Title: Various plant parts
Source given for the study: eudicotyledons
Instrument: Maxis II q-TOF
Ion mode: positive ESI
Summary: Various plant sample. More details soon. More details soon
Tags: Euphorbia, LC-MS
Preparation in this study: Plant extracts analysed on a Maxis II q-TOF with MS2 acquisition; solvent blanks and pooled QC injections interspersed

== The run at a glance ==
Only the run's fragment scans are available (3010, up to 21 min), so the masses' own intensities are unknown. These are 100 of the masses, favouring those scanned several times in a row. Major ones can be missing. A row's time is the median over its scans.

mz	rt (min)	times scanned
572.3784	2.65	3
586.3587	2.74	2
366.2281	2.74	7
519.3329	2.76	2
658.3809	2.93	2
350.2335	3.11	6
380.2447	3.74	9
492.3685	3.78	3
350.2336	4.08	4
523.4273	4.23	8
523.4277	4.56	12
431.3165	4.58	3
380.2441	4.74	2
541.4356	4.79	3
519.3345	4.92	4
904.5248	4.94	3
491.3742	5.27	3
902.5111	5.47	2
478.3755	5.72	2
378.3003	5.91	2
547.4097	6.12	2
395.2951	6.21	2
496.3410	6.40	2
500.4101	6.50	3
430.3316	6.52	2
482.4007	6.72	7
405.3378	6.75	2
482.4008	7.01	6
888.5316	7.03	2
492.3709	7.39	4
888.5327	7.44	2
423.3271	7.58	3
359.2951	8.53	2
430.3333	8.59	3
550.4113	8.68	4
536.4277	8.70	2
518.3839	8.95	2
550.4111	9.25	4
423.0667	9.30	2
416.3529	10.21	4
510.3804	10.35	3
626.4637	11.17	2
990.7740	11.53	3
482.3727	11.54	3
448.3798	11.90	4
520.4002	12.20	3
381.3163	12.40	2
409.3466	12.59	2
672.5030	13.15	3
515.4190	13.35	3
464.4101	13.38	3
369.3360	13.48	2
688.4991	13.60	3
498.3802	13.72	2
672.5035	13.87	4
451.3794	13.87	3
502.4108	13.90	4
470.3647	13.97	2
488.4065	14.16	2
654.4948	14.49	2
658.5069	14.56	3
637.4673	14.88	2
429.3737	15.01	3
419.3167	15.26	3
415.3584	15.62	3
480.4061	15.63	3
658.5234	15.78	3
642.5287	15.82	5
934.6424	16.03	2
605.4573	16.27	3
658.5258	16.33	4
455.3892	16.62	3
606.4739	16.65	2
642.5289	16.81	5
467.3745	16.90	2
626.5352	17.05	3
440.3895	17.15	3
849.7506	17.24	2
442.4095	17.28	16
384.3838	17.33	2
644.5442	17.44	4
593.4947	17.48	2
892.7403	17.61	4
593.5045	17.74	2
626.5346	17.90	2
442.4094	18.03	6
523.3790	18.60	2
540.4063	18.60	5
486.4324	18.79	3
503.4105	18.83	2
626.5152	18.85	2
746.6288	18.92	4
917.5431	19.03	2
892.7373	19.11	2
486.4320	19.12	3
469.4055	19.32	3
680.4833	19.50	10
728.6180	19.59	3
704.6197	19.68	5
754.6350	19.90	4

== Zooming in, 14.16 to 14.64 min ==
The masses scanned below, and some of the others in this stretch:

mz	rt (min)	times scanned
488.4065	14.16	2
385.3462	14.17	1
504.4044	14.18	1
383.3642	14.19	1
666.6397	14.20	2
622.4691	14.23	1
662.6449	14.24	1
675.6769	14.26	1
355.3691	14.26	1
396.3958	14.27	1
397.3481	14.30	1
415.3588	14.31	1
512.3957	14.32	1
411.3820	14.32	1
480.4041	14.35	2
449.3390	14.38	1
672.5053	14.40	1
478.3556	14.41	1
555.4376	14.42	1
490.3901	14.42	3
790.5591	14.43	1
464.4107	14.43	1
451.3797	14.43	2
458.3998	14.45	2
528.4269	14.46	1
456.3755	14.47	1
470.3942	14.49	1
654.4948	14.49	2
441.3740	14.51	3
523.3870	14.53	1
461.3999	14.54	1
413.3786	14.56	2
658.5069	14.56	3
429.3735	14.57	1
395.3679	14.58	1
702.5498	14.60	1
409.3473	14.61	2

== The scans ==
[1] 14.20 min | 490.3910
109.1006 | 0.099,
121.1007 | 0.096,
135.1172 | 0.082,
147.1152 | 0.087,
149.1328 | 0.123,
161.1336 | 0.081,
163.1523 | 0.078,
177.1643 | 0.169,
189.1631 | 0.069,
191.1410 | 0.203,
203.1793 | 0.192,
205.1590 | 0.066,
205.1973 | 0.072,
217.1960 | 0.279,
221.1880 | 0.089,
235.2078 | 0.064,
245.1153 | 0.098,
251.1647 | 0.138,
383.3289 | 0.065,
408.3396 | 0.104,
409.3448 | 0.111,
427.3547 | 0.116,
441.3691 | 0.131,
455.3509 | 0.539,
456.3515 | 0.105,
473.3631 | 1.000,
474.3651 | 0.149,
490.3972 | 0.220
Ion C30H52NO4+, likely [M+NH4]+ of C30H48O4; structure open.
Assigned peaks: m/z 473.3631 C30H49O4+ loss of NH3; m/z 455.3509 C30H47O3+ loss of H2O + NH3; m/z 427.3547 C29H47O2+ loss of CH5NO2; m/z 409.3448 C29H45O+; m/z 408.3396 C29H44O+•; m/z 383.3289 C27H43O+; m/z 251.1647 C15H23O3+; m/z 217.1960 C16H25+; m/z 205.1590 C14H21O+; m/z 203.1793 C15H23+; m/z 189.1631 C14H21+; m/z 177.1643 C13H21+; m/z 109.1006 C8H13+

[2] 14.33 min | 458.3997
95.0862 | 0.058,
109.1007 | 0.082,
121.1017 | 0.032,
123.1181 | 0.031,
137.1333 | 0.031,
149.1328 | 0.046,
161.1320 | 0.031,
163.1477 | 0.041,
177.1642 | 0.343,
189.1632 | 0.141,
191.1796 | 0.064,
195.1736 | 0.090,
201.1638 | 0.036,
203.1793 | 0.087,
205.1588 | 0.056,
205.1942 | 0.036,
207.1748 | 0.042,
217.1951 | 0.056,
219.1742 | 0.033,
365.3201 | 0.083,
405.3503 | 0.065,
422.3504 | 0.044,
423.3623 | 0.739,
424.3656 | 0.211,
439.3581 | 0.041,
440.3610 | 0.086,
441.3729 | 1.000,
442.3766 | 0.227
The ion is C30H52NO2+.
Assigned peaks: m/z 441.3729 C30H49O2+ loss of NH3; m/z 423.3623 C30H47O+ loss of H2O + NH3; m/z 405.3503 C30H45+ loss of 2 H2O + NH3; m/z 365.3201 C27H41+; m/z 217.1951 C16H25+; m/z 207.1748 C14H23O+; m/z 205.1588 C14H21O+; m/z 203.1793 C15H23+; m/z 195.1736 C13H23O+; m/z 191.1796 C14H23+; m/z 189.1632 C14H21+; m/z 177.1642 C13H21+; m/z 109.1007 C8H13+; m/z 95.0862 C7H11+

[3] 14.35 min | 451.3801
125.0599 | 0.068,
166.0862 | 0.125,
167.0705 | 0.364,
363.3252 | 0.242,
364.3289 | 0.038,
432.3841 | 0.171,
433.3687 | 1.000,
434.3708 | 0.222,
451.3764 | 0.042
Ion C28H51O4+, likely [M+H]+ of C28H50O4; structure open.
Assigned peaks: m/z 451.3764 C28H51O4+ (precursor); m/z 433.3687 C28H49O3+ loss of H2O; m/z 363.3252 C24H43O2+ loss of C4H8O2; m/z 167.0705 C9H11O3+; m/z 125.0599 C7H9O2+

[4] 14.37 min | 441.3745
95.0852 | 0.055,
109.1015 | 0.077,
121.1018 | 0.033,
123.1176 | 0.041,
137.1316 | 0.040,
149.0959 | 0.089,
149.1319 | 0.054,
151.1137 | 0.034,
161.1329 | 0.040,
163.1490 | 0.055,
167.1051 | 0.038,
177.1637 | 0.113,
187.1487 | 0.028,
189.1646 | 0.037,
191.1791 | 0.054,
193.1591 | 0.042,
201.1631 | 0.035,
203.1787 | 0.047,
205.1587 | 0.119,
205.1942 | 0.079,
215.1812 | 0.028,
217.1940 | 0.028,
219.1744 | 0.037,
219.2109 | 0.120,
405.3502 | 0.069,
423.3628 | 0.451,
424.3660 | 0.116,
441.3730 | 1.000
The ion is C30H49O2+.
Assigned peaks: m/z 441.3730 C30H49O2+ (precursor); m/z 423.3628 C30H47O+ loss of H2O; m/z 405.3502 C30H45+ loss of 2 H2O; m/z 219.2109 C16H27+; m/z 219.1744 C15H23O+; m/z 217.1940 C16H25+; m/z 205.1942 C15H25+; m/z 205.1587 C14H21O+; m/z 203.1787 C15H23+; m/z 201.1631 C15H21+; m/z 193.1591 C13H21O+; m/z 191.1791 C14H23+; m/z 189.1646 C14H21+; m/z 187.1487 C14H19+; m/z 177.1637 C13H21+; m/z 149.0959 C10H13O+; m/z 137.1316 C10H17+; m/z 109.1015 C8H13+; m/z 95.0852 C7H11+

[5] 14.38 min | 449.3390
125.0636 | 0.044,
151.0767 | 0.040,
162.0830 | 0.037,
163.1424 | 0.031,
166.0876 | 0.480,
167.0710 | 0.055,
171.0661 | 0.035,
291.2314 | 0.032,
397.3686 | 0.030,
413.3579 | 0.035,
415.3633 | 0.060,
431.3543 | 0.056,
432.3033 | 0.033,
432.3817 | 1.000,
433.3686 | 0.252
Tentative composition C26H50KO3+. This ion alone may not settle the call. Much of the strong signal is not assigned to this ion.

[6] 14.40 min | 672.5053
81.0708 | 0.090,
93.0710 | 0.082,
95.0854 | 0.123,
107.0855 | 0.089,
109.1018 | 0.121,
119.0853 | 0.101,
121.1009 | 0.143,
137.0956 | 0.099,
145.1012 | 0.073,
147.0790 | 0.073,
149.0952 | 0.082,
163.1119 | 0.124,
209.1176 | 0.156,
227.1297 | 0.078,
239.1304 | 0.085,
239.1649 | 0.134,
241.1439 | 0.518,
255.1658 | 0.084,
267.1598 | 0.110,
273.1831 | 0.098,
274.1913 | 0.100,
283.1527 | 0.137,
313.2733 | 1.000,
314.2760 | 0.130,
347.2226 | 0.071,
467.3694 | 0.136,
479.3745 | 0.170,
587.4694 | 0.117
Ranked ion formulas (unconfirmed): C37H70NO9+ 0.71. If C37H70NO9+: assigned ions: 479.3745 C29H51O5+, 347.2226 C21H31O4+, 313.2733 C19H37O3+, 283.1527 C15H23O5+, 267.1598 C15H23O4+, 241.1439 C13H21O4+, 239.1649 C14H23O3+, 209.1176 C12H17O3+, 163.1119 C11H15O+, 149.0952 C10H13O+, 145.1012 C11H13+, 137.0956 C9H13O+, 119.0853 C9H11+, 109.1018 C8H13+, 107.0855 C8H11+, 95.0854 C7H11+, 81.0708 C6H9+. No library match.

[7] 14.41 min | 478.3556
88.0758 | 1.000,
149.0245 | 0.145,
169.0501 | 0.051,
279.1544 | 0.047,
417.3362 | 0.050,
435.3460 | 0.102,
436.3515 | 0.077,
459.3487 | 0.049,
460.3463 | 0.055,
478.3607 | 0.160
Tentative composition C28H48NO5+. This scan alone may not settle the call.
Assigned peaks: m/z 435.3460 C27H47O4+ loss of HNCO; m/z 417.3362 C27H45O3+ loss of CH3NO2; m/z 169.0501 C8H9O4+; m/z 88.0758 C4H10NO+

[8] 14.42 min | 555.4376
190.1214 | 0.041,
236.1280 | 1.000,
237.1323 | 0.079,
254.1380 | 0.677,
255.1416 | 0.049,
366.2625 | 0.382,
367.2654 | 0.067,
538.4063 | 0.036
Tentative composition C31H59N2O6+.
Assigned peaks: m/z 366.2625 C21H36NO4+; m/z 254.1380 C13H20NO4+; m/z 236.1280 C13H18NO3+

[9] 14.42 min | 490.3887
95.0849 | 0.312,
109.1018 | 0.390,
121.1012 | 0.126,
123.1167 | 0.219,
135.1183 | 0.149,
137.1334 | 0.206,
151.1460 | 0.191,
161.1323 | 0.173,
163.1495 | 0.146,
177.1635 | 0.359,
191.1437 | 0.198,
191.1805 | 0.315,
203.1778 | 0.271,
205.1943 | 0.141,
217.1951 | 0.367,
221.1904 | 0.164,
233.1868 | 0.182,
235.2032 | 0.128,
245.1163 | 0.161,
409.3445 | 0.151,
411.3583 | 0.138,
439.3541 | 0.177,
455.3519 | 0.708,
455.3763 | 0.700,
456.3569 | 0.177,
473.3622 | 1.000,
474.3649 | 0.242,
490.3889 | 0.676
The ion is C30H52NO4+.
Assigned peaks: m/z 490.3889 C30H52NO4+ (precursor); m/z 473.3622 C30H49O4+ loss of NH3; m/z 455.3763 C30H49NO2+•; m/z 455.3519 C30H47O3+ loss of H2O + NH3; m/z 409.3445 C29H45O+; m/z 245.1163 C15H17O3+; m/z 221.1904 C15H25O+; m/z 217.1951 C16H25+; m/z 205.1943 C15H25+; m/z 191.1437 C13H19O+; m/z 177.1635 C13H21+; m/z 137.1334 C10H17+; m/z 109.1018 C8H13+; m/z 95.0849 C7H11+

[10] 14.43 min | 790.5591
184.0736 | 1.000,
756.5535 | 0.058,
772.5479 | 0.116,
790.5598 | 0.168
Ion C42H81NO10P+, likely [M+H]+ of C42H80NO10P; structure open.
Assigned peaks: m/z 790.5598 C42H81NO10P+ (precursor); m/z 772.5479 C42H79NO9P+ loss of H2O; m/z 184.0736 C5H15NO4P+

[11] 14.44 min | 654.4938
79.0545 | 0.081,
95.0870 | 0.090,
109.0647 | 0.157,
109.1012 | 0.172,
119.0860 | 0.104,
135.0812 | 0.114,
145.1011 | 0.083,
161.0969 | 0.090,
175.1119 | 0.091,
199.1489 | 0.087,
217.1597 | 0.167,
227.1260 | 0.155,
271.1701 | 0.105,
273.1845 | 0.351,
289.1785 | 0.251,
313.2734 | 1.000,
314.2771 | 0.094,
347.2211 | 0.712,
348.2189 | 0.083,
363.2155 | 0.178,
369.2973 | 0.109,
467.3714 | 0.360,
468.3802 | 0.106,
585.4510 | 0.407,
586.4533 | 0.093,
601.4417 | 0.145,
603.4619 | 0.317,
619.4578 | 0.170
Precursor loses H2O + NH3 to 619.4578. Low-mass fragments fit 145.1011 C11H13+, 135.0812 C9H11O+, 119.0860 C9H11+, 109.1012 C8H13+, 79.0545 C6H7+. No formula scored well. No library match.

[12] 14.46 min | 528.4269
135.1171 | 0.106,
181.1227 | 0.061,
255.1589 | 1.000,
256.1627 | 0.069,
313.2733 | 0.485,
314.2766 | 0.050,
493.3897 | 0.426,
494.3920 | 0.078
The ion is C30H58NO6+.
Assigned peaks: m/z 493.3897 C30H53O5+ loss of H2O + NH3; m/z 313.2733 C19H37O3+; m/z 255.1589 C14H23O4+; m/z 181.1227 C11H17O2+

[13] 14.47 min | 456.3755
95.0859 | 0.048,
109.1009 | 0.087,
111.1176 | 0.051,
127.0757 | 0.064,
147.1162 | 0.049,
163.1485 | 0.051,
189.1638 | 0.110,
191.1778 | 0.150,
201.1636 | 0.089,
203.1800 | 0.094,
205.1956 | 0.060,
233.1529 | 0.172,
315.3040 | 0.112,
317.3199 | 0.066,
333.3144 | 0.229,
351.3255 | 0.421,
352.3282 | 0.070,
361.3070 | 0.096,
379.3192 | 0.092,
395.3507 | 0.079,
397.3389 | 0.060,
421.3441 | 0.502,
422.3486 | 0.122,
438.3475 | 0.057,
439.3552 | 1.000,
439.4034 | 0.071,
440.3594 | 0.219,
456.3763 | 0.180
Low-mass fragments fit 127.0757 C7H11O2+, 111.1176 C8H15+, 109.1009 C8H13+. No formula scored well. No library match.

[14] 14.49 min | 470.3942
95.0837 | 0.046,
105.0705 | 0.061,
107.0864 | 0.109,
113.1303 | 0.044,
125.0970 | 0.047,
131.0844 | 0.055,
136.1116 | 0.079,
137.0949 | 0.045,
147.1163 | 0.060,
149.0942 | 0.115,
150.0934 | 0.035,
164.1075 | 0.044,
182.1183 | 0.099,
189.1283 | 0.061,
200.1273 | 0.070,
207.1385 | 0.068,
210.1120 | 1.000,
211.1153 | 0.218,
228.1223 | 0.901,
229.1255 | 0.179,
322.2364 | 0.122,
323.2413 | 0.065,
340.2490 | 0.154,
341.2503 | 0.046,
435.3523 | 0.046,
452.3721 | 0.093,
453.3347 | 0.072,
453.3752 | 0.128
Low-mass fragments fit 136.1116 C9H14N+, 105.0705 C8H9+. No formula scored well. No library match.

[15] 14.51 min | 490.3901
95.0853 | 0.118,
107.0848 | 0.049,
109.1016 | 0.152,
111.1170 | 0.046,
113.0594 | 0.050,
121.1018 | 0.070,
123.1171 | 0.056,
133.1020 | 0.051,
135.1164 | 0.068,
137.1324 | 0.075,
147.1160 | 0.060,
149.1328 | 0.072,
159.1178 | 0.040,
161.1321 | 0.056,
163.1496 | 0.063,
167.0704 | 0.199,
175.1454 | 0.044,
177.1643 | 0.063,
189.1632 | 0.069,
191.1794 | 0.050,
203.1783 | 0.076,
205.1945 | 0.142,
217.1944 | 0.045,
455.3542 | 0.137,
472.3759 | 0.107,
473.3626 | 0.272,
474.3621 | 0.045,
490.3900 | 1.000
The ion is C30H52NO4+.
Assigned peaks: m/z 490.3900 C30H52NO4+ (precursor); m/z 473.3626 C30H49O4+ loss of NH3; m/z 472.3759 C30H50NO3+ loss of H2O; m/z 455.3542 C30H47O3+ loss of H2O + NH3; m/z 217.1944 C16H25+; m/z 205.1945 C15H25+; m/z 203.1783 C15H23+; m/z 191.1794 C14H23+; m/z 189.1632 C14H21+; m/z 177.1643 C13H21+; m/z 167.0704 C9H11O3+; m/z 159.1178 C12H15+; m/z 137.1324 C10H17+; m/z 113.0594 C6H9O2+; m/z 111.1170 C8H15+; m/z 109.1016 C8H13+; m/z 107.0848 C8H11+; m/z 95.0853 C7H11+

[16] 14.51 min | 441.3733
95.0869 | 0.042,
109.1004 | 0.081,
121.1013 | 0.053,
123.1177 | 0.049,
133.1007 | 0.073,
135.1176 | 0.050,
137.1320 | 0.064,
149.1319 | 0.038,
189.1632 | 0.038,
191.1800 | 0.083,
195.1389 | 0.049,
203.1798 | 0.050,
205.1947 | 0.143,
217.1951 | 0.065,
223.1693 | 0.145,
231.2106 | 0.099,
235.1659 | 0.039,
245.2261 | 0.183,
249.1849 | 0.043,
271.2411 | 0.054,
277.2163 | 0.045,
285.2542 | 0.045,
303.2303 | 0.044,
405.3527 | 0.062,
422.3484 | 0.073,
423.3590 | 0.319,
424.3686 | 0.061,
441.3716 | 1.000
The ion is C30H49O2+.
Assigned peaks: m/z 441.3716 C30H49O2+ (precursor); m/z 424.3686 C30H48O+•; m/z 405.3527 C30H45+ loss of 2 H2O; m/z 303.2303 C20H31O2+; m/z 277.2163 C18H29O2+; m/z 271.2411 C20H31+; m/z 249.1849 C16H25O2+; m/z 245.2261 C18H29+; m/z 231.2106 C17H27+; m/z 223.1693 C14H23O2+; m/z 217.1951 C16H25+; m/z 205.1947 C15H25+; m/z 203.1798 C15H23+; m/z 195.1389 C12H19O2+; m/z 191.1800 C14H23+; m/z 189.1632 C14H21+; m/z 137.1320 C10H17+; m/z 109.1004 C8H13+

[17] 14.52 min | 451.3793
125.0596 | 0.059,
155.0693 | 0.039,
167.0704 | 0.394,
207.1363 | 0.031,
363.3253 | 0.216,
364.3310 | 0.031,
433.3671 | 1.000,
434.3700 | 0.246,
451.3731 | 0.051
Ion C28H51O4+, likely [M+H]+ of C28H50O4; structure open.
Assigned peaks: m/z 451.3731 C28H51O4+ (precursor); m/z 433.3671 C28H49O3+ loss of H2O; m/z 363.3253 C24H43O2+ loss of C4H8O2; m/z 167.0704 C9H11O3+; m/z 125.0596 C7H9O2+

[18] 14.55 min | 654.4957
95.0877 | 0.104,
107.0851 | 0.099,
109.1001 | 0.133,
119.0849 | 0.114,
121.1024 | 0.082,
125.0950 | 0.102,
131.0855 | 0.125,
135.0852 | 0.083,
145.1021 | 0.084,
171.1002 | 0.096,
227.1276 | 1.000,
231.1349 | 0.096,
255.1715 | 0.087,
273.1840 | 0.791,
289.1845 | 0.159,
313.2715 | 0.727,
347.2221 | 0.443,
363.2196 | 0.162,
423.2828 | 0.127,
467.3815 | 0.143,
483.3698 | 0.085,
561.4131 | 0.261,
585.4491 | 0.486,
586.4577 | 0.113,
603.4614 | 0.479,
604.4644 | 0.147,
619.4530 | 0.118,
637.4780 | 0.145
Tentative composition C37H68NO8+. This scan alone may not settle the call.

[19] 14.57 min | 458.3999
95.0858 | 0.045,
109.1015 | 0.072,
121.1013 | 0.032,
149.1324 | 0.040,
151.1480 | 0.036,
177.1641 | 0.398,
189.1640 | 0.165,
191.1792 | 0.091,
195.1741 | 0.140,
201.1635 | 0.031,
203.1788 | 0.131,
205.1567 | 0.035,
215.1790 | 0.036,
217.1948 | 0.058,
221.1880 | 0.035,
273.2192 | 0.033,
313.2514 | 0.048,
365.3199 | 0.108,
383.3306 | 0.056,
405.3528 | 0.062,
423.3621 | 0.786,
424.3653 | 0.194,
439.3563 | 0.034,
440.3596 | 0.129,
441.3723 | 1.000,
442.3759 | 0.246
The ion is C30H52NO2+.
Assigned peaks: m/z 441.3723 C30H49O2+ loss of NH3; m/z 423.3621 C30H47O+ loss of H2O + NH3; m/z 405.3528 C30H45+ loss of 2 H2O + NH3; m/z 383.3306 C27H43O+ loss of C3H9NO; m/z 365.3199 C27H41+; m/z 313.2514 C22H33O+; m/z 217.1948 C16H25+; m/z 203.1788 C15H23+; m/z 195.1741 C13H23O+; m/z 191.1792 C14H23+; m/z 189.1640 C14H21+; m/z 177.1641 C13H21+; m/z 109.1015 C8H13+; m/z 95.0858 C7H11+

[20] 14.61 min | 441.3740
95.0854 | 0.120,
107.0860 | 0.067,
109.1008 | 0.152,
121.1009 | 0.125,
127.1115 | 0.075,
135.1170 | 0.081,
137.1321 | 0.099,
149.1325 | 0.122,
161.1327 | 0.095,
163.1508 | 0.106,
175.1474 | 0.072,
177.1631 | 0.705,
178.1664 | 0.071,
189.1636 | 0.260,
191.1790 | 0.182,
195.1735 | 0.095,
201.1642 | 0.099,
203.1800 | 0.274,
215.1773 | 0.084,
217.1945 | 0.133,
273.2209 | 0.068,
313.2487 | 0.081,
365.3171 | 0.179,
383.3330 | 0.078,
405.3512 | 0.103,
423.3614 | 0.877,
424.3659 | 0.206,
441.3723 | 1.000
The ion is C30H49O2+.
Assigned peaks: m/z 441.3723 C30H49O2+ (precursor); m/z 423.3614 C30H47O+ loss of H2O; m/z 405.3512 C30H45+ loss of 2 H2O; m/z 273.2209 C19H29O+; m/z 217.1945 C16H25+; m/z 203.1800 C15H23+; m/z 201.1642 C15H21+; m/z 195.1735 C13H23O+; m/z 191.1790 C14H23+; m/z 189.1636 C14H21+; m/z 177.1631 C13H21+; m/z 137.1321 C10H17+; m/z 127.1115 C8H15O+; m/z 109.1008 C8H13+; m/z 107.0860 C8H11+; m/z 95.0854 C7H11+

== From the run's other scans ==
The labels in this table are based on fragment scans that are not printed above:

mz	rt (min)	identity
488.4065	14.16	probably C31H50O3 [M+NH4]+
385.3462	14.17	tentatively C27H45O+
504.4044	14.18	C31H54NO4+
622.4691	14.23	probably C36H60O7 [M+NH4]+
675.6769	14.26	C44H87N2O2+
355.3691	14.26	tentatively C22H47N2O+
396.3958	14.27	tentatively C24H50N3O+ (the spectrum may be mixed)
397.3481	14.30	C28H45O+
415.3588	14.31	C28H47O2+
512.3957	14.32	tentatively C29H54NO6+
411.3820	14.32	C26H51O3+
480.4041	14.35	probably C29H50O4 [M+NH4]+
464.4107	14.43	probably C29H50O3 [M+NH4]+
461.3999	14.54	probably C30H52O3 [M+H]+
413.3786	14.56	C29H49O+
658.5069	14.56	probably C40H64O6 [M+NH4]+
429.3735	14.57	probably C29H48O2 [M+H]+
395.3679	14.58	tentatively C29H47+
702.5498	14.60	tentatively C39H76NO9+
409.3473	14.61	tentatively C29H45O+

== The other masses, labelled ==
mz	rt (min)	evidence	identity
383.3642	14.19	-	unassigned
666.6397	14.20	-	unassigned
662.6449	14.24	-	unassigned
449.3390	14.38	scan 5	tentatively C26H50KO3+ (the spectrum may be mixed)
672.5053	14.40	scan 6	unassigned
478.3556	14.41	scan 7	tentatively C28H48NO5+
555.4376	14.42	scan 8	tentatively C31H59N2O6+
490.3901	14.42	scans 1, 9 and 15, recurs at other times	probably C30H48O4 [M+NH4]+ (perhaps background, or a peak's tail)
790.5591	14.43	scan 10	probably C42H80NO10P [M+H]+
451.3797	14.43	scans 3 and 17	probably C28H50O4 [M+H]+
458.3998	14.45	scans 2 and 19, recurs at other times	C30H52NO2+ (perhaps background, or a peak's tail)
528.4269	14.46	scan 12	C30H58NO6+
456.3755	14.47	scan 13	unassigned
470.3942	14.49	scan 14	unassigned
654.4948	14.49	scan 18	tentatively C37H68NO8+
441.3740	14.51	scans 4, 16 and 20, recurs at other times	C30H49O2+ (perhaps background, or a peak's tail)
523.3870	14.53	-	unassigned